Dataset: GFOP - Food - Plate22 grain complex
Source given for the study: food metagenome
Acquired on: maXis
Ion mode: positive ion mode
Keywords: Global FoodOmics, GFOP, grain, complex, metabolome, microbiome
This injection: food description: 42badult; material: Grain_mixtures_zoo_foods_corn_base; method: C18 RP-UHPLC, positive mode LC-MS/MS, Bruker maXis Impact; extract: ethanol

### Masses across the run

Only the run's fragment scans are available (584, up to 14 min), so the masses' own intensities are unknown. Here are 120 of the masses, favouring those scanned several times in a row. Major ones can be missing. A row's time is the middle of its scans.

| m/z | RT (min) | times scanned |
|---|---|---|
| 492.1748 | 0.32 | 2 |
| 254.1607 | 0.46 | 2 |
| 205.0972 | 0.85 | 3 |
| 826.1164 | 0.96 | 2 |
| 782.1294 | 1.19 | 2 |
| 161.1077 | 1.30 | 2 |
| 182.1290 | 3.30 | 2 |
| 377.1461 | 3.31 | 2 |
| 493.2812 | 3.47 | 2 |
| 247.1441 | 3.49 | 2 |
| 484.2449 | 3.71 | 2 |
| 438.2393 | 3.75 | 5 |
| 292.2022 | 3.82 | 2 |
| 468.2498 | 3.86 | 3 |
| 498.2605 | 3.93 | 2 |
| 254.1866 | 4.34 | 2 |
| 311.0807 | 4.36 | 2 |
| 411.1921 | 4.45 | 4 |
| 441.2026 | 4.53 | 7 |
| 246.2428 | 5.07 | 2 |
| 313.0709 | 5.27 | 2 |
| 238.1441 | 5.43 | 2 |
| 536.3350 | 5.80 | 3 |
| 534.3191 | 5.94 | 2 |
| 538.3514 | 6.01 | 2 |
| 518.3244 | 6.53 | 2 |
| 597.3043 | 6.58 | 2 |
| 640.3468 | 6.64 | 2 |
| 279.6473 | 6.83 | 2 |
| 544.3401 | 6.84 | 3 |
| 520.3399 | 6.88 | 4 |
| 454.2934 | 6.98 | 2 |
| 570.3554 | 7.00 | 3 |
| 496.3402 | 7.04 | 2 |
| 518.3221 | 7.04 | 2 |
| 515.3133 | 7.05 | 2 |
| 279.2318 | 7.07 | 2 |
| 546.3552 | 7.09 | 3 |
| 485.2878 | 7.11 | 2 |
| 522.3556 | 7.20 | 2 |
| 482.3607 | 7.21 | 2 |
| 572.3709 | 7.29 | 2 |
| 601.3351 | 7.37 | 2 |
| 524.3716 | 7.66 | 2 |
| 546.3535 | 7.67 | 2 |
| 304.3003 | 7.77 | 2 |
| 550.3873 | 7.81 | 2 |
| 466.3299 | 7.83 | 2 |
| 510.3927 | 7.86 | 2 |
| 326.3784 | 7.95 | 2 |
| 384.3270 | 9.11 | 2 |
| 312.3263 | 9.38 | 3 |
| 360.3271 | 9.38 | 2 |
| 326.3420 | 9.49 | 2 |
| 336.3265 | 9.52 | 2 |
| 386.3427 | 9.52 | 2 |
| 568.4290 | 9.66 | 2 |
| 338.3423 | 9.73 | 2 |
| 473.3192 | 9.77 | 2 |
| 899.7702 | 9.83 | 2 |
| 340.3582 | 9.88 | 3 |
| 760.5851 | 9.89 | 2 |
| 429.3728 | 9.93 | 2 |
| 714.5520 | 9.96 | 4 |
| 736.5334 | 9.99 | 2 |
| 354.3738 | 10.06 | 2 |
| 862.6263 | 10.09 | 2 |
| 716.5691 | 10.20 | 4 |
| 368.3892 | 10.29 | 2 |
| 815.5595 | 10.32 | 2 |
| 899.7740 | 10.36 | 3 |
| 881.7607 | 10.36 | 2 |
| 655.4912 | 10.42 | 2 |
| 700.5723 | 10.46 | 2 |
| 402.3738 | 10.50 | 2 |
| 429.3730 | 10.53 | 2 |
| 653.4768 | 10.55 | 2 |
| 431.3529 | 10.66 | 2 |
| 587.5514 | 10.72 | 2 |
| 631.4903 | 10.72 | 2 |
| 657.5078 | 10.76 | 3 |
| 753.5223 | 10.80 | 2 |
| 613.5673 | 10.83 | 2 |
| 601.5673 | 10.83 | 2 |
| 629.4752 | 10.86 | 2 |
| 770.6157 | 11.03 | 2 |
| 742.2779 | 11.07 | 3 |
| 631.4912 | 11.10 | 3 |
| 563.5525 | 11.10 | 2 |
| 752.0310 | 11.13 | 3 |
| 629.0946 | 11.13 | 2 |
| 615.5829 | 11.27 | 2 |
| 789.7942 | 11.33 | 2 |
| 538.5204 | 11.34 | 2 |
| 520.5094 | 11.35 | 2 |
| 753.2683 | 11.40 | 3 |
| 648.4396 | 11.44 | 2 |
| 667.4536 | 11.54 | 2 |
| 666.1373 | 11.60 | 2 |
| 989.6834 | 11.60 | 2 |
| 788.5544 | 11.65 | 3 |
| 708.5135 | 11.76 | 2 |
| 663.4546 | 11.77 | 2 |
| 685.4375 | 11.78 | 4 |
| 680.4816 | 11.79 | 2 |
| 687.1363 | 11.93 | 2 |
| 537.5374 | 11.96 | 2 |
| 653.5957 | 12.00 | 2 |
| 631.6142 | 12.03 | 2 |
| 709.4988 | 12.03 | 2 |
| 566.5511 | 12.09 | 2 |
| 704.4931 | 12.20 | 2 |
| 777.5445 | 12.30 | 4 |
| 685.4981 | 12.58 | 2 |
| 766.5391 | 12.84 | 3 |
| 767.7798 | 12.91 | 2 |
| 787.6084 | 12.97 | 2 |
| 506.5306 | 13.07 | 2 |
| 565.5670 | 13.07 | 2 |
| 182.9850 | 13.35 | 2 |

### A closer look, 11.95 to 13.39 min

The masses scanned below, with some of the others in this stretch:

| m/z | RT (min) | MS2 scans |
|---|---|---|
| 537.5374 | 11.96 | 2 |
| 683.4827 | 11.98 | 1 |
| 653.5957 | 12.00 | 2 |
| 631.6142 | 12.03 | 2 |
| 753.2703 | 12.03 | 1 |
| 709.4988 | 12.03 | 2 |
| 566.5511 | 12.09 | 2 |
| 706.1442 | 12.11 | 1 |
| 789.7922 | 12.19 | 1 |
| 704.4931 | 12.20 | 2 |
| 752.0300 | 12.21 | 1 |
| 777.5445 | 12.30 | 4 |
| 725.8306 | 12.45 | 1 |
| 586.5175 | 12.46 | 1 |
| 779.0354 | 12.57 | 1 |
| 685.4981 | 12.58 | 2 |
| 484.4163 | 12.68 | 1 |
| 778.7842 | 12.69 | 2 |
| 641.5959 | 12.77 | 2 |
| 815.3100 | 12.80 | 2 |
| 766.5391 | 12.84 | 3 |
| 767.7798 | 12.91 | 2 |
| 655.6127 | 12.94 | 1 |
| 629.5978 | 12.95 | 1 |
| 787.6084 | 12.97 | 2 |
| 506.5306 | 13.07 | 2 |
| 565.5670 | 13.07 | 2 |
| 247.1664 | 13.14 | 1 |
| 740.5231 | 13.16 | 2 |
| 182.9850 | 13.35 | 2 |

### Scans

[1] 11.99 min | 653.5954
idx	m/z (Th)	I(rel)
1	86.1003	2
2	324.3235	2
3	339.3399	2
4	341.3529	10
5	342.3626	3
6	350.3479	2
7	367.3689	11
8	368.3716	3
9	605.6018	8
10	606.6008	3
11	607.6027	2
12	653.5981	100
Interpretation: Composition C41H78N2NaO2+; not identified further. Another ion of the same compound would help confirm this.

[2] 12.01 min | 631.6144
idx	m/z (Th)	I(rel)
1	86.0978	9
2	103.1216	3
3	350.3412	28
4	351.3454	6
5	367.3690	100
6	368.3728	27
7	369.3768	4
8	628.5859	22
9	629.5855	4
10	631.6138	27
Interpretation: Tentatively N-[5-[[(Z)-octadec-9-enoyl]amino]pentyl]octadec-9-enamide, CCCCCCCCC=CCCCCCCCC(=O)NCCCCCNC(=O)CCCCCCCC=CCCCCCCCC or a related isomer (C41H78N2O2, [M+H]+).

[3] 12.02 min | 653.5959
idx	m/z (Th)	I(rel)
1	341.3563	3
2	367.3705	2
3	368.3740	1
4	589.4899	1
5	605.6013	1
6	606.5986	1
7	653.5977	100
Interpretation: Appears at about the same time as scan 2, and together they fit one molecule, C41H78N2O2, as [M+H]+ there and [M+Na]+ here. The ion is then C41H78N2NaO2+.

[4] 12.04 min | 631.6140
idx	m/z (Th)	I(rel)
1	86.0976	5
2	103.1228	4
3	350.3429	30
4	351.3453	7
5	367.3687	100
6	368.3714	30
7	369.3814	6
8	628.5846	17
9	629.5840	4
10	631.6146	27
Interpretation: Tentatively N-[5-[[(Z)-octadec-9-enoyl]amino]pentyl]octadec-9-enamide, CCCCCCCCC=CCCCCCCCC(=O)NCCCCCNC(=O)CCCCCCCC=CCCCCCCCC or a related isomer (C41H78N2O2, [M+H]+). Likely class: Fatty Acyls.

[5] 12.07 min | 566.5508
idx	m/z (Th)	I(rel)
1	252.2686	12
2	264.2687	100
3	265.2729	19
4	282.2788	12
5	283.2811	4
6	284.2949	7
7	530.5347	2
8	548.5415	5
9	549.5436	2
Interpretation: The fragments point to ceramide: Cer 18:1;O2/18:0, C36H71NO3, [M+H]+. Double-bond positions are not determined.

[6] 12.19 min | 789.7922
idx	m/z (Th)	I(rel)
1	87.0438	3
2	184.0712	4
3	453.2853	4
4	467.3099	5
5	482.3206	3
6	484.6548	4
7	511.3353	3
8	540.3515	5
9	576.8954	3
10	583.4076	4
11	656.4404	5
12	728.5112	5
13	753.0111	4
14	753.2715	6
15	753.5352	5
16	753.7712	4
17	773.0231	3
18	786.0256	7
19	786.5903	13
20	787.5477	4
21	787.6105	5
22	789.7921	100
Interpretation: Neutral losses: 2 H2O to 753.7712. Small ions: 87.0438 C4H7O2+.

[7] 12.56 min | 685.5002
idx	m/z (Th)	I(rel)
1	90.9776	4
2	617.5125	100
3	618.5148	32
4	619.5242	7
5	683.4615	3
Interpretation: Ranked ion formulas (unconfirmed): C46H69O2S+ 0.13.

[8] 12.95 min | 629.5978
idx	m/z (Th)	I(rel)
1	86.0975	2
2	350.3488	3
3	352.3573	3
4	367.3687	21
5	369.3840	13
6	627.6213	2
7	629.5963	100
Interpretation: Ranked ion formulas (unconfirmed): C41H77N2O2+ 0.71. The first would be C41H76N2O2 as [M+H]+.

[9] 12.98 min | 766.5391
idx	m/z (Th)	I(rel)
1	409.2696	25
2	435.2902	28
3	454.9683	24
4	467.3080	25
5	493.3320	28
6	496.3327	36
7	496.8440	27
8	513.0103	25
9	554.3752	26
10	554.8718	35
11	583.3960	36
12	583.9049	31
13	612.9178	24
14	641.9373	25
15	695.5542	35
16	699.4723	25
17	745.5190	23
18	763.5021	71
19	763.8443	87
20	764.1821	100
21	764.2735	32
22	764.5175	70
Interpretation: Tentative composition C43H77NO8P+. Some main peaks are unassigned, so the spectrum may be mixed.

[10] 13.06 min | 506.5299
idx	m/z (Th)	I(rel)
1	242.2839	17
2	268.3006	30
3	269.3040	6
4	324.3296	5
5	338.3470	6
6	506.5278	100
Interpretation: Likely formula C34H67NO ([M+H]+, ion C34H68NO+). Likely class: Fatty Acyls.
Ranked candidates for C34H67NO [M+H]+: N-[(Z)-octadec-9-enyl]hexadecanamide, CCCCCCCCC=CCCCCCCCCNC(=O)CCCCCCCCCCCCCCC, p=0.43; N-hexadecyloctadec-9-enamide, CCCCCCCCC=CCCCCCCCC(=O)NCCCCCCCCCCCCCCCC, p=0.20; 2-methyl-N-[(Z)-octadec-9-enyl]pentadecanamide, CCCCCCCCC=CCCCCCCCCNC(=O)C(C)CCCCCCCCCCCCC, p=0.06; N-dodecyldocos-13-enamide, CCCCCCCCC=CCCCCCCCCCCCC(=O)NCCCCCCCCCCCC, p=0.04; other, p=0.27

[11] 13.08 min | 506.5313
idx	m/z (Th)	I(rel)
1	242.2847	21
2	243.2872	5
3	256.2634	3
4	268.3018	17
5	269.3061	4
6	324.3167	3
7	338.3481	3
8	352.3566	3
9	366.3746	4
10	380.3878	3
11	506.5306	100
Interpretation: Composition C34H68NO+; not identified further. This scan alone may not settle the call.

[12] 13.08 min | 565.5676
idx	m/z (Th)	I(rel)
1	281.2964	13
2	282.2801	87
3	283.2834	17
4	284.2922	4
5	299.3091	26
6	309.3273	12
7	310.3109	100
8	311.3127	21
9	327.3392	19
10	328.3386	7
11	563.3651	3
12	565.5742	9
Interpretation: Likely N-[2-(hexadecanoylamino)ethyl]octadecanamide, CCCCCCCCCCCCCCCCCC(=O)NCCNC(=O)CCCCCCCCCCCCCCC or a close isomer (C36H72N2O2, [M+H]+). Likely class: Fatty Acyls.

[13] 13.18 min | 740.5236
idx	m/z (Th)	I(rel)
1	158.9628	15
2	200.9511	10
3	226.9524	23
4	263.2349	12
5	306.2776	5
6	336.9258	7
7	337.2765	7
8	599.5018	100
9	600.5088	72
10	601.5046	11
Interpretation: Probably PE 34:1, C39H76NO8P, as [M+Na]+. Another ion of the same compound would help confirm this.

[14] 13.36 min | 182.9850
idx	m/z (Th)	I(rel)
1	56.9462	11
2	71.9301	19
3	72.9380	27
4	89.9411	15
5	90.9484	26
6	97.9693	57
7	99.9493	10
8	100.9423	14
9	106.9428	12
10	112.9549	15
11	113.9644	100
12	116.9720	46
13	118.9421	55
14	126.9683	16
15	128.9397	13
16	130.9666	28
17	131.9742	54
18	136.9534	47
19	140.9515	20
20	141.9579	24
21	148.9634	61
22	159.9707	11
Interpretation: Likely inorganic or metal-containing ion.

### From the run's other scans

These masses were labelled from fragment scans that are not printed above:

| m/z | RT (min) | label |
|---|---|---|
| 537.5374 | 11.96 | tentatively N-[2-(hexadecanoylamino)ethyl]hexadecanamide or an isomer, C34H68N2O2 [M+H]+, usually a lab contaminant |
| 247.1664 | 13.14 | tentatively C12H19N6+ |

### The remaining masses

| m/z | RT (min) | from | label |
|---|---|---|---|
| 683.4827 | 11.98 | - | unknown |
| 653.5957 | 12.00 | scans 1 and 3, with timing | probably [M+Na]+ of the molecule that gives 631.6142 (C41H78N2O2), usually a lab contaminant |
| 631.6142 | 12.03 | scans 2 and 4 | tentatively N-[5-[[(Z)-octadec-9-enoyl]amino]pentyl]octadec-9-enamide or an isomer, C41H78N2O2 [M+H]+, usually a lab contaminant |
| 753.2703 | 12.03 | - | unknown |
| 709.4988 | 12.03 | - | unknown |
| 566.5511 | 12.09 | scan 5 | Cer 18:1;O2/18:0, C36H71NO3 [M+H]+ |
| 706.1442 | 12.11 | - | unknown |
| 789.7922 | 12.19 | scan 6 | unknown |
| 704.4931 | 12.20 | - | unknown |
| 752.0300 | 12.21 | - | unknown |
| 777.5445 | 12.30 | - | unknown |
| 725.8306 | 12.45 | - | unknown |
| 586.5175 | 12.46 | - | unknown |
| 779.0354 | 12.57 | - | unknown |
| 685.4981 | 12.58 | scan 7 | unknown |
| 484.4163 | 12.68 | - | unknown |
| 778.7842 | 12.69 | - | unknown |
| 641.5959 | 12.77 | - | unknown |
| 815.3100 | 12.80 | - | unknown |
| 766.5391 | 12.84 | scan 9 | tentatively C43H77NO8P+ (the spectrum may be mixed) |
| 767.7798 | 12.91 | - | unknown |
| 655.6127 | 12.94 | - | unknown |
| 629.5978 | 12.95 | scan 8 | unknown |
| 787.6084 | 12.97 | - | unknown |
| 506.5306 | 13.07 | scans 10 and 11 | probably C34H67NO [M+H]+ |
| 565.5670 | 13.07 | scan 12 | likely N-[2-(hexadecanoylamino)ethyl]octadecanamide or an isomer, C36H72N2O2 [M+H]+, usually a lab contaminant |
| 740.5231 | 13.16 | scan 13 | likely PE 34:1, C39H76NO8P [M+Na]+ |
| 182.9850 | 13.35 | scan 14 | probably an inorganic or metal-containing ion |

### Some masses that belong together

- At 12.03 min, 2 masses probably come from one molecule, tentatively N-[5-[[(Z)-octadec-9-enoyl]amino]pentyl]octadec-9-enamide or an isomer (C41H78N2O2), usually a lab contaminant: 631.6142 [M+H]+ and 653.5957 [M+Na]+.